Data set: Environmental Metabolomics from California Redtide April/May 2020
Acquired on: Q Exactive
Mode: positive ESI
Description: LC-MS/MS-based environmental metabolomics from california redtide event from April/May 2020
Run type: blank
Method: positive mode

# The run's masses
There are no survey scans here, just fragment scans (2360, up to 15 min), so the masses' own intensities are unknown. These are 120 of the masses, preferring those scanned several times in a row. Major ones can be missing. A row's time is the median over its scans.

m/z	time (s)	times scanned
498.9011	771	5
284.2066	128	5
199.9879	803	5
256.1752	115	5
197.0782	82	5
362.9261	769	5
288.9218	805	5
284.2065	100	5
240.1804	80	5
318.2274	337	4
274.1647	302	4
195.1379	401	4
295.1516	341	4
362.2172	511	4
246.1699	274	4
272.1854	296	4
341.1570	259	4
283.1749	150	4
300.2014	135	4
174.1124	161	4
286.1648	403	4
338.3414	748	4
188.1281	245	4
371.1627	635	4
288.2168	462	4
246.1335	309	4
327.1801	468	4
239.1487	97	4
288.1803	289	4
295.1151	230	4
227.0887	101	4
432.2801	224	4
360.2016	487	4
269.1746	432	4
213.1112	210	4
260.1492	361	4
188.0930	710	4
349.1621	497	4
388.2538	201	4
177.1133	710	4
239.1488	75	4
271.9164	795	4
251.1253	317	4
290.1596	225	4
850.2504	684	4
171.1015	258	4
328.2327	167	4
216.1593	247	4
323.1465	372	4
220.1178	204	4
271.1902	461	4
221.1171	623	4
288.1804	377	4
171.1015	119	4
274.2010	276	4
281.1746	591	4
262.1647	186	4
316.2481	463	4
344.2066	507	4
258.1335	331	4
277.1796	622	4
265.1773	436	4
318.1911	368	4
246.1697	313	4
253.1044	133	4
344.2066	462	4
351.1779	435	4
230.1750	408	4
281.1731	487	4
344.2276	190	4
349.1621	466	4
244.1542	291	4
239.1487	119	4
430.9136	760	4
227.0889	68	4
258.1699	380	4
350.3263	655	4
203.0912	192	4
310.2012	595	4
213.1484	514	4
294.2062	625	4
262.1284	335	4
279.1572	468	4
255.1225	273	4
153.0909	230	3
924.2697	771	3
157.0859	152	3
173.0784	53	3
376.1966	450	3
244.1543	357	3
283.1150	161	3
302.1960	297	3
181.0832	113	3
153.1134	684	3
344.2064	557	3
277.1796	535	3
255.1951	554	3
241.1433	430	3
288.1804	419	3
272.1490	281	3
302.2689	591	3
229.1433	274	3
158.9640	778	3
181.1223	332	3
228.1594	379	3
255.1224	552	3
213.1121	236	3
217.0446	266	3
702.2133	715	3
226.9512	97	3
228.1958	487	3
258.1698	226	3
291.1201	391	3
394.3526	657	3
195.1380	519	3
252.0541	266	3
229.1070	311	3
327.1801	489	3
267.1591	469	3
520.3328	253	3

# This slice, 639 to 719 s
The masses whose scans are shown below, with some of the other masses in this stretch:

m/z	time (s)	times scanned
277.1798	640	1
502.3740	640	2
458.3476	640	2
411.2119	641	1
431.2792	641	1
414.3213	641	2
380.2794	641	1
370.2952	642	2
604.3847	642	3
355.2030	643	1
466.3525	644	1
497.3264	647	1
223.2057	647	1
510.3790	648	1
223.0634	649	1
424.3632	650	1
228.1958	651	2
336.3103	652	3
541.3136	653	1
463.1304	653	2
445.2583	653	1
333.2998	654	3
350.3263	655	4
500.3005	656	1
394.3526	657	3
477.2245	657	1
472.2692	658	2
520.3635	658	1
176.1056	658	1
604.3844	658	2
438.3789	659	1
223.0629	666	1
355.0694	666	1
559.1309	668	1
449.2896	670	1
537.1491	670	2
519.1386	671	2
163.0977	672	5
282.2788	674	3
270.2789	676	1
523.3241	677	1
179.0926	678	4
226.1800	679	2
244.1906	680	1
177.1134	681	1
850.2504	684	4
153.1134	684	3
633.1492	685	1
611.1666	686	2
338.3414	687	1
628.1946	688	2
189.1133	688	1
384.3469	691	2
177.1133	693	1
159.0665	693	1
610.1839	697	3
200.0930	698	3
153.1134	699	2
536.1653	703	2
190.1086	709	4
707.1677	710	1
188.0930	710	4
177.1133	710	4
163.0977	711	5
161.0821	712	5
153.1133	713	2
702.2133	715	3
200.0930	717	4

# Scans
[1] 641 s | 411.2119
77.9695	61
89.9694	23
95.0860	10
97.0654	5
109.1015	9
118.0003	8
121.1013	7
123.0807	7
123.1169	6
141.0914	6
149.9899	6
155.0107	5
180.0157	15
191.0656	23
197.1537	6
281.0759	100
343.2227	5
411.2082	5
By mass alone: 141.0914 C8H13O2+, 123.1169 C9H15+, 109.1015 C8H13+, 97.0654 C6H9O+, 95.0860 C7H11+.

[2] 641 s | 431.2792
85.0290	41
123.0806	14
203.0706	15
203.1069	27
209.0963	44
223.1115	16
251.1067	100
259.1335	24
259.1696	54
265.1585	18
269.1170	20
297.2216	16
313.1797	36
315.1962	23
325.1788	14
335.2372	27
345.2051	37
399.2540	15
Best ion formula, uncertain: C26H39O5+.
Peak formulas, by exact mass:
- 85.0290 C4H5O2+
- 203.0706 C12H11O3+
- 203.1069 C13H15O2+
- 209.0963 C15H13O+
- 223.1115 C16H15O+
- 259.1335 C16H19O3+
- 259.1696 C17H23O2+
- 297.2216 C21H29O+
- 313.1797 C20H25O3+
- 315.1962 C20H27O3+
- 335.2372 C24H31O+
- 399.2540 C25H35O4+ (loss of CH4O)

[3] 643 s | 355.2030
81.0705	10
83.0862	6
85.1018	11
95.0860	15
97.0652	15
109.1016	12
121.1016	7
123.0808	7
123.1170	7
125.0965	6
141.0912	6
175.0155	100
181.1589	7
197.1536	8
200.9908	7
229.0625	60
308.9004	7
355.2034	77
Ion C19H32O4P+, likely [M+H]+ of C19H31O4P; structure open. This scan alone may not settle the call.
Peak formulas, by exact mass:
- 81.0705 C6H9+
- 83.0862 C6H11+
- 85.1018 C6H13+
- 95.0860 C7H11+
- 97.0652 C6H9O+
- 109.1016 C8H13+
- 123.1170 C9H15+
- 125.0965 C8H13O+
- 175.0155 C6H8O4P+
- 181.1589 C12H21O+
- 229.0625 C10H14O4P+
- 355.2034 C19H32O4P+ precursor

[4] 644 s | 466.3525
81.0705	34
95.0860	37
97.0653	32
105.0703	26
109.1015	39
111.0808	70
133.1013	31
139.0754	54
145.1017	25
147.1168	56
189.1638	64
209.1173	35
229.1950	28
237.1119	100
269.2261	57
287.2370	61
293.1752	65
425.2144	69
Ion C27H48NO5+, likely [M+NH4]+ of C27H44O5; structure open.
Peak formulas, by exact mass:
- 81.0705 C6H9+
- 95.0860 C7H11+
- 97.0653 C6H9O+
- 105.0703 C8H9+
- 109.1015 C8H13+
- 111.0808 C7H11O+
- 133.1013 C10H13+
- 139.0754 C8H11O2+
- 145.1017 C11H13+
- 147.1168 C11H15+
- 189.1638 C14H21+
- 209.1173 C12H17O3+
- 229.1950 C17H25+
- 237.1119 C13H17O4+
- 287.2370 C20H31O+
- 293.1752 C17H25O4+

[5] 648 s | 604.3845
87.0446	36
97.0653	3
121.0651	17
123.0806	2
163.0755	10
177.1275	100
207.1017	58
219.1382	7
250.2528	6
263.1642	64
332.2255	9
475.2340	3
Cc1cc(CCC(=O)OCCOCCOCCOC(=O)CCc2cc(C)c(O)c(C(C)(C)C)c2)cc(C(C)(C)C)c1O or a close isomer (C34H50O8, [M+NH4]+).
Peak formulas, by exact mass:
- 87.0446 C4H7O2+
- 121.0651 C8H9O+
- 163.0755 C10H11O2+
- 177.1275 C12H17O+
- 207.1017 C12H15O3+
- 219.1382 C14H19O2+
- 250.2528 C17H32N+
- 263.1642 C16H23O3+
Possible structures for C34H50O8 [M+NH4]+ (probability):
- Cc1cc(CCC(=O)OCCOCCOCCOC(=O)CCc2cc(C)c(O)c(C(C)(C)C)c2)cc(C(C)(C)C)c1O 0.44
- something else 0.56

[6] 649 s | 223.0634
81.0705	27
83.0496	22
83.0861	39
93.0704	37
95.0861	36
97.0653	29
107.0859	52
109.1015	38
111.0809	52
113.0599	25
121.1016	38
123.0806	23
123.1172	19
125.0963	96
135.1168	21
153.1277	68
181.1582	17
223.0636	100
By mass alone: 125.0963 C8H13O+, 113.0599 C6H9O2+, 111.0809 C7H11O+, 107.0859 C8H11+, 97.0653 C6H9O+, 95.0861 C7H11+, 93.0704 C7H9+, 83.0861 C6H11+, 83.0496 C5H7O+, 81.0705 C6H9+.

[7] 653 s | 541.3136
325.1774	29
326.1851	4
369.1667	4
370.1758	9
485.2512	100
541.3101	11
Ranked ion formulas (unconfirmed): C27H45N2O9+ 0.09.

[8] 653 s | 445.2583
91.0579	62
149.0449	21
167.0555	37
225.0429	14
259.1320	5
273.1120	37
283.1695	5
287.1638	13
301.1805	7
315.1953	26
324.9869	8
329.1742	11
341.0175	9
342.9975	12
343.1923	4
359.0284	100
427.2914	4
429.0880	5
Reads as siloxane background ion.

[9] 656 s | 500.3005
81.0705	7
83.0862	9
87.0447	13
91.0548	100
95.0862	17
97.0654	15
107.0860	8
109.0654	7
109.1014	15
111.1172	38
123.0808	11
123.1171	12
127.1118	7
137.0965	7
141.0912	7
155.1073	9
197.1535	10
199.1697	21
Ion C29H42NO6+, likely [M+NH4]+ of C29H38O6; structure open.
Peak formulas, by exact mass:
- 81.0705 C6H9+
- 83.0862 C6H11+
- 87.0447 C4H7O2+
- 91.0548 C7H7+
- 95.0862 C7H11+
- 97.0654 C6H9O+
- 107.0860 C8H11+
- 109.0654 C7H9O+
- 109.1014 C8H13+
- 111.1172 C8H15+
- 123.1171 C9H15+
- 127.1118 C8H15O+
- 141.0912 C8H13O2+
- 155.1073 C9H15O2+
- 197.1535 C12H21O2+
- 199.1697 C12H23O2+

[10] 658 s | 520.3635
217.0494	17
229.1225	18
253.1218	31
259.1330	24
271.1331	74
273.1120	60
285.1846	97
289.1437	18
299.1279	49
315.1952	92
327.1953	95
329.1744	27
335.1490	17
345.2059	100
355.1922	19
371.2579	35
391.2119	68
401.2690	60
Ion C30H50NO6+, likely [M+NH4]+ of C30H46O6; structure open.

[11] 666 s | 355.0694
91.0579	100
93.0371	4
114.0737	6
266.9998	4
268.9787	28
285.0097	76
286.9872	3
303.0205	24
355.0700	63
Reads as siloxane background ion.

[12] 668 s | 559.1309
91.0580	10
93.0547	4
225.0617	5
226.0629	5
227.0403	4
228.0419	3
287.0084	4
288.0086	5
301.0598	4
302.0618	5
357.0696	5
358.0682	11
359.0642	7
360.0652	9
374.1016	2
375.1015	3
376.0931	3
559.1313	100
By mass alone: 93.0547 C3H9O3+.

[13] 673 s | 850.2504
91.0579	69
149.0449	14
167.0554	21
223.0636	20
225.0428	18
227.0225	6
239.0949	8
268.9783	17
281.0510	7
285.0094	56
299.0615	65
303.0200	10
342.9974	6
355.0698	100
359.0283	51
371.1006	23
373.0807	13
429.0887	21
Reads as siloxane background ion.

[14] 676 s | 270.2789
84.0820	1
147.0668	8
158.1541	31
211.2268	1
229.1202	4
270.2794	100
Ion C17H36NO+, likely [M+H]+ of C17H35NO; structure open. This scan alone may not settle the call.
Peak formulas, by exact mass:
- 158.1541 C9H20NO+
- 270.2794 C17H36NO+ precursor
Possible structures for C17H35NO [M+H]+ (probability):
- N-dodecylpentanamide, CCCCCCCCCCCCNC(=O)CCCC 0.24
- something else 0.76

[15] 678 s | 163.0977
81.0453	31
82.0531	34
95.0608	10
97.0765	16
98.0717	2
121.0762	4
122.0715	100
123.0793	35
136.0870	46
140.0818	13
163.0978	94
The ion is C8H11N4+.
Peak formulas, by exact mass:
- 81.0453 C4H5N2+ (loss of C4H6N2)
- 95.0608 C5H7N2+ (loss of C3H4N2)
- 97.0765 C5H9N2+ (loss of C3H2N2)
- 121.0762 C7H9N2+ (loss of CH2N2)
- 122.0715 C6H8N3+ (loss of C2H3N)
- 136.0870 C7H10N3+ (loss of HCN)
- 163.0978 C8H11N4+ precursor

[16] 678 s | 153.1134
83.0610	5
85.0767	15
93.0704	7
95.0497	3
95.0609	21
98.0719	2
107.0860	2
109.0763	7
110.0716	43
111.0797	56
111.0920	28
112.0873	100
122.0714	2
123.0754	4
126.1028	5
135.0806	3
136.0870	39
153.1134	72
The ion is C7H13N4+.
Peak formulas, by exact mass:
- 83.0610 C4H7N2+ (loss of C3H6N2)
- 85.0767 C4H9N2+ (loss of C3H4N2)
- 95.0609 C5H7N2+ (loss of C2H6N2)
- 109.0763 C6H9N2+ (loss of CH4N2)
- 110.0716 C5H8N3+ (loss of C2H5N)
- 111.0920 C6H11N2+ (loss of CH2N2)
- 112.0873 C5H10N3+ (loss of C2H3N)
- 126.1028 C6H12N3+ (loss of HCN)
- 136.0870 C7H10N3+ (loss of NH3)
- 153.1134 C7H13N4+ precursor

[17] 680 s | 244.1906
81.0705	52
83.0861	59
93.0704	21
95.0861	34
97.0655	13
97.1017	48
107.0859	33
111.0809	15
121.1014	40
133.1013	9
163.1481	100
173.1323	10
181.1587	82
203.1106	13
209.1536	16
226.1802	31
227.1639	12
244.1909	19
The ion is C13H26NO3+.
Peak formulas, by exact mass:
- 81.0705 C6H9+
- 83.0861 C6H11+
- 93.0704 C7H9+
- 95.0861 C7H11+
- 97.0655 C6H9O+
- 97.1017 C7H13+
- 107.0859 C8H11+
- 111.0809 C7H11O+
- 133.1013 C10H13+
- 163.1481 C12H19+
- 173.1323 C13H17+
- 181.1587 C12H21O+ (loss of CH5NO2)
- 209.1536 C13H21O2+ (loss of H2O + NH3)
- 226.1802 C13H24NO2+ (loss of H2O)
- 227.1639 C13H23O3+ (loss of NH3)
- 244.1909 C13H26NO3+ precursor

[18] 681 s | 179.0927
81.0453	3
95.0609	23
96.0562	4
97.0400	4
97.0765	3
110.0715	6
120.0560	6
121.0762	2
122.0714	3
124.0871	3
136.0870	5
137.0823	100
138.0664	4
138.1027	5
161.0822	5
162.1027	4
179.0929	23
The ion is C8H11N4O+.
Peak formulas, by exact mass:
- 95.0609 C5H7N2+ (loss of C3H4N2O)
- 96.0562 C4H6N3+ (loss of C4H5NO)
- 110.0715 C5H8N3+ (loss of C3H3NO)
- 120.0560 C6H6N3+ (loss of C2H5NO)
- 136.0870 C7H10N3+ (loss of HNCO)
- 137.0823 C6H9N4+ (loss of C2H2O)
- 138.0664 C6H8N3O+ (loss of C2H3N)
- 161.0822 C8H9N4+ (loss of H2O)
- 179.0929 C8H11N4O+ precursor

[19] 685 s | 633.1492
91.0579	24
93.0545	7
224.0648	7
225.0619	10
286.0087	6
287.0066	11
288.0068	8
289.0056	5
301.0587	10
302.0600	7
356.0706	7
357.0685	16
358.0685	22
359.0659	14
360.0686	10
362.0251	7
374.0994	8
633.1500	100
By mass alone: 93.0545 C3H9O3+.

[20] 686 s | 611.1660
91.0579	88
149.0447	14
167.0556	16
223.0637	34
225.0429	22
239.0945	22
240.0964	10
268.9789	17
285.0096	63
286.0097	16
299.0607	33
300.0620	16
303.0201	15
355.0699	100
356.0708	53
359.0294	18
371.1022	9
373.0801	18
Reads as siloxane background ion.

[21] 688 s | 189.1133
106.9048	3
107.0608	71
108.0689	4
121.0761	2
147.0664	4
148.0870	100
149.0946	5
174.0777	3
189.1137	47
The ion is C10H13N4+.
Peak formulas, by exact mass:
- 107.0608 C6H7N2+ (loss of C4H6N2)
- 148.0870 C8H10N3+ (loss of C2H3N)
- 189.1137 C10H13N4+ precursor

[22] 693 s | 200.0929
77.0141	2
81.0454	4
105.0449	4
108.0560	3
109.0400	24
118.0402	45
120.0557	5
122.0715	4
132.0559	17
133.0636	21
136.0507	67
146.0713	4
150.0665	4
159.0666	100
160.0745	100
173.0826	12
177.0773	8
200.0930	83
The ion is C10H10N5+.
Peak formulas, by exact mass:
- 81.0454 C4H5N2+
- 105.0449 C6H5N2+ (loss of C4H5N3)
- 118.0402 C6H4N3+ (loss of C4H6N2)
- 120.0557 C6H6N3+ (loss of C4H4N2)
- 122.0715 C6H8N3+ (loss of C4H2N2)
- 132.0559 C7H6N3+ (loss of C3H4N2)
- 133.0636 C7H7N3+•
- 159.0666 C8H7N4+ (loss of C2H3N)
- 160.0745 C8H8N4+•
- 173.0826 C9H9N4+ (loss of HCN)
- 200.0930 C10H10N5+ precursor

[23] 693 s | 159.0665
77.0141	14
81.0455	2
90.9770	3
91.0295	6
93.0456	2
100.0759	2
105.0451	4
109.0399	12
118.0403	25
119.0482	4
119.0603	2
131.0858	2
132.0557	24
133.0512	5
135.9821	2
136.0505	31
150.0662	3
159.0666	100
The ion is C8H7N4+.
Peak formulas, by exact mass:
- 77.0141 C4HN2+ (loss of C4H6N2)
- 81.0455 C4H5N2+ (loss of C4H2N2)
- 91.0295 C5H3N2+ (loss of C3H4N2)
- 93.0456 C5H5N2+ (loss of C3H2N2)
- 105.0451 C6H5N2+ (loss of C2H2N2)
- 118.0403 C6H4N3+ (loss of C2H3N)
- 119.0482 C6H5N3+•
- 119.0603 C7H7N2+ (loss of CN2)
- 132.0557 C7H6N3+ (loss of HCN)
- 133.0512 C6H5N4+ (loss of C2H2)
- 159.0666 C8H7N4+ precursor

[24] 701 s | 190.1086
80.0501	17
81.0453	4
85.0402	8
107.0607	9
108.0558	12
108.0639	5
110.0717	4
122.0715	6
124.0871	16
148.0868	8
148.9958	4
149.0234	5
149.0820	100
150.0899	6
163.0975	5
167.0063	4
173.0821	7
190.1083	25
The ion is C9H12N5+.
Peak formulas, by exact mass:
- 80.0501 C5H6N+
- 107.0607 C6H7N2+ (loss of C3H5N3)
- 108.0558 C5H6N3+ (loss of C4H6N2)
- 122.0715 C6H8N3+ (loss of C3H4N2)
- 124.0871 C6H10N3+ (loss of C3H2N2)
- 148.0868 C8H10N3+ (loss of CH2N2)
- 149.0820 C7H9N4+ (loss of C2H3N)
- 163.0975 C8H11N4+ (loss of HCN)
- 173.0821 C9H9N4+ (loss of NH3)
- 190.1083 C9H12N5+ precursor

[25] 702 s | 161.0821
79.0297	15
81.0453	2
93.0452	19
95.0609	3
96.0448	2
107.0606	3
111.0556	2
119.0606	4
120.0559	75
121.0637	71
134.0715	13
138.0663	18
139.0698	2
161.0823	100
The ion is C8H9N4+.
Peak formulas, by exact mass:
- 79.0297 C4H3N2+ (loss of C4H6N2)
- 93.0452 C5H5N2+ (loss of C3H4N2)
- 95.0609 C5H7N2+ (loss of C3H2N2)
- 107.0606 C6H7N2+ (loss of C2H2N2)
- 119.0606 C7H7N2+ (loss of CH2N2)
- 120.0559 C6H6N3+ (loss of C2H3N)
- 121.0637 C6H7N3+•
- 134.0715 C7H8N3+ (loss of HCN)
- 161.0823 C8H9N4+ precursor

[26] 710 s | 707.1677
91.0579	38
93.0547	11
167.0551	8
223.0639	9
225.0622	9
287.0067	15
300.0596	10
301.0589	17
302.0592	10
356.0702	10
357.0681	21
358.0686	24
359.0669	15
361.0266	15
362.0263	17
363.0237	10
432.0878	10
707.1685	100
By mass alone: 93.0547 C3H9O3+.

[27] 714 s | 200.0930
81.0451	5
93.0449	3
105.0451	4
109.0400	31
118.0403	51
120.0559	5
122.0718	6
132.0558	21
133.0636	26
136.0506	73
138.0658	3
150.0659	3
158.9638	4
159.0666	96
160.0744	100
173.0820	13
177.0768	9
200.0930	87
The ion is C10H10N5+.
Peak formulas, by exact mass:
- 81.0451 C4H5N2+
- 118.0403 C6H4N3+ (loss of C4H6N2)
- 120.0559 C6H6N3+ (loss of C4H4N2)
- 122.0718 C6H8N3+ (loss of C4H2N2)
- 132.0558 C7H6N3+ (loss of C3H4N2)
- 133.0636 C7H7N3+•
- 159.0666 C8H7N4+ (loss of C2H3N)
- 160.0744 C8H8N4+•
- 173.0820 C9H9N4+ (loss of HCN)
- 200.0930 C10H10N5+ precursor

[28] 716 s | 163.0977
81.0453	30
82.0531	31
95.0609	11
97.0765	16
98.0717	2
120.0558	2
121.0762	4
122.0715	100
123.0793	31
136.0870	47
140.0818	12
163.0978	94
The ion is C8H11N4+.
Peak formulas, by exact mass:
- 81.0453 C4H5N2+ (loss of C4H6N2)
- 95.0609 C5H7N2+ (loss of C3H4N2)
- 97.0765 C5H9N2+ (loss of C3H2N2)
- 121.0762 C7H9N2+ (loss of CH2N2)
- 122.0715 C6H8N3+ (loss of C2H3N)
- 136.0870 C7H10N3+ (loss of HCN)
- 163.0978 C8H11N4+ precursor

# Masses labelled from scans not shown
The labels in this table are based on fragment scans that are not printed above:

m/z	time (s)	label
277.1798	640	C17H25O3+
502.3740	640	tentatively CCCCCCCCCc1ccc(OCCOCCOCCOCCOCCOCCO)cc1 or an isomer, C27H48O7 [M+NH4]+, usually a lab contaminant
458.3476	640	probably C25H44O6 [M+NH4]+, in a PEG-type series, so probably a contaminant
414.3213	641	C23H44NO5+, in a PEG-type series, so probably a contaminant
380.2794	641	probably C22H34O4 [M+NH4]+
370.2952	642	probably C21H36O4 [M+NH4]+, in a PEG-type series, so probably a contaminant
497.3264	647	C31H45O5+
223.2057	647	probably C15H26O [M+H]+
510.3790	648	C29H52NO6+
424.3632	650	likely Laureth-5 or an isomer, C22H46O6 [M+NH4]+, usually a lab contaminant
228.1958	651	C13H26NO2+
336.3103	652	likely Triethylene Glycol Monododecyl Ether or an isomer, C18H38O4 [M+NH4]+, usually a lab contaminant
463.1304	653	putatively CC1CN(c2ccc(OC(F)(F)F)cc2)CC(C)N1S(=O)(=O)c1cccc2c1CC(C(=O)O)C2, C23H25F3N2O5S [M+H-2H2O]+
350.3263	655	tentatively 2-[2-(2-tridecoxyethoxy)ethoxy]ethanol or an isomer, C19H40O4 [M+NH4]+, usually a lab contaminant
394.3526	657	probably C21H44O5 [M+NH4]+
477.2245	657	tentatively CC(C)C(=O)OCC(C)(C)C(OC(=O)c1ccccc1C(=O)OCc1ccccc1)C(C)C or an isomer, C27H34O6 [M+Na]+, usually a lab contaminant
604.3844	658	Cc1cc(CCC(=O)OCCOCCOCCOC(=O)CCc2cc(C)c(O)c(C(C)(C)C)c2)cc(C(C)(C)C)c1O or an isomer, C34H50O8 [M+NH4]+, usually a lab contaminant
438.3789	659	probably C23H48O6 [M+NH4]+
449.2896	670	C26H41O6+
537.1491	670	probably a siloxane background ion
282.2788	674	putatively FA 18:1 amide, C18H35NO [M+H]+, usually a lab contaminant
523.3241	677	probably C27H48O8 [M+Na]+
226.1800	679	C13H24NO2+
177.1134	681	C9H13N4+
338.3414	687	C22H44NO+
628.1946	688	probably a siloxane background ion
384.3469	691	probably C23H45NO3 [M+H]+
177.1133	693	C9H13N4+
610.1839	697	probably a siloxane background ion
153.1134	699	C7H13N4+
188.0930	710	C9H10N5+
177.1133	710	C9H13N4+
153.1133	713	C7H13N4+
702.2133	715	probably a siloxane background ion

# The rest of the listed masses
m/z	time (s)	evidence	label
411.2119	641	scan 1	not assigned
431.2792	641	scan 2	tentatively C26H39O5+
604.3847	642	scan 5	Cc1cc(CCC(=O)OCCOCCOCCOC(=O)CCc2cc(C)c(O)c(C(C)(C)C)c2)cc(C(C)(C)C)c1O or an isomer, C34H50O8 [M+NH4]+, usually a lab contaminant
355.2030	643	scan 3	probably C19H31O4P [M+H]+
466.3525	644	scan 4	probably C27H44O5 [M+NH4]+
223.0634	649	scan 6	not assigned
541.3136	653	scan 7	not assigned
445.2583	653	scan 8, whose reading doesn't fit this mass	not assigned
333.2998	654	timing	probably [M+H]+ of the molecule that gives 350.3263 (tentatively 2-[2-(2-tridecoxyethoxy)ethoxy]ethanol or an isomer), usually a lab contaminant
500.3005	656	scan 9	probably C29H38O6 [M+NH4]+
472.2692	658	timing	probably [M+NH4]+ of the molecule that gives 477.2245 (C27H34O6), usually a lab contaminant
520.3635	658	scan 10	probably C30H46O6 [M+NH4]+
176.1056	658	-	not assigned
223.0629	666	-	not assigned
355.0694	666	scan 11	probably a siloxane background ion
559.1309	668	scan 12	not assigned
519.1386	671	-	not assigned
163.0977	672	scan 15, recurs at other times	C8H11N4+ (perhaps background, or a peak's tail)
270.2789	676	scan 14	probably C17H35NO [M+H]+
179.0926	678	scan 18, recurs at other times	C8H11N4O+ (perhaps background, or a peak's tail)
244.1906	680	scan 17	C13H26NO3+
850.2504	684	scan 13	probably a siloxane background ion
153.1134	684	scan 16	C7H13N4+
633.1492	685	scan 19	not assigned
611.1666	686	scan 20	probably a siloxane background ion
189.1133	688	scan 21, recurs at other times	C10H13N4+ (perhaps background, or a peak's tail)
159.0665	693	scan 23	C8H7N4+
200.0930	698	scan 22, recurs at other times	C10H10N5+ (perhaps background, or a peak's tail)
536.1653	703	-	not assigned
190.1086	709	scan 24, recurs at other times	C9H12N5+ (perhaps background, or a peak's tail)
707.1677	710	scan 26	not assigned
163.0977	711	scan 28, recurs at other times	C8H11N4+ (perhaps background, or a peak's tail)
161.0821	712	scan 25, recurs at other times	C8H9N4+ (perhaps background, or a peak's tail)
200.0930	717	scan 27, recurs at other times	C10H10N5+ (perhaps background, or a peak's tail)

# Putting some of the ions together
- At 655 s, 2 masses probably come from one molecule, tentatively 2-[2-(2-tridecoxyethoxy)ethoxy]ethanol or an isomer (C19H40O4), usually a lab contaminant: 350.3263 [M+NH4]+ and 333.2998 [M+H]+.
- At 657 s, 2 masses probably come from one molecule, tentatively CC(C)C(=O)OCC(C)(C)C(OC(=O)c1ccccc1C(=O)OCc1ccccc1)C(C)C or an isomer (C27H34O6), usually a lab contaminant: 477.2245 [M+Na]+ and 472.2692 [M+NH4]+.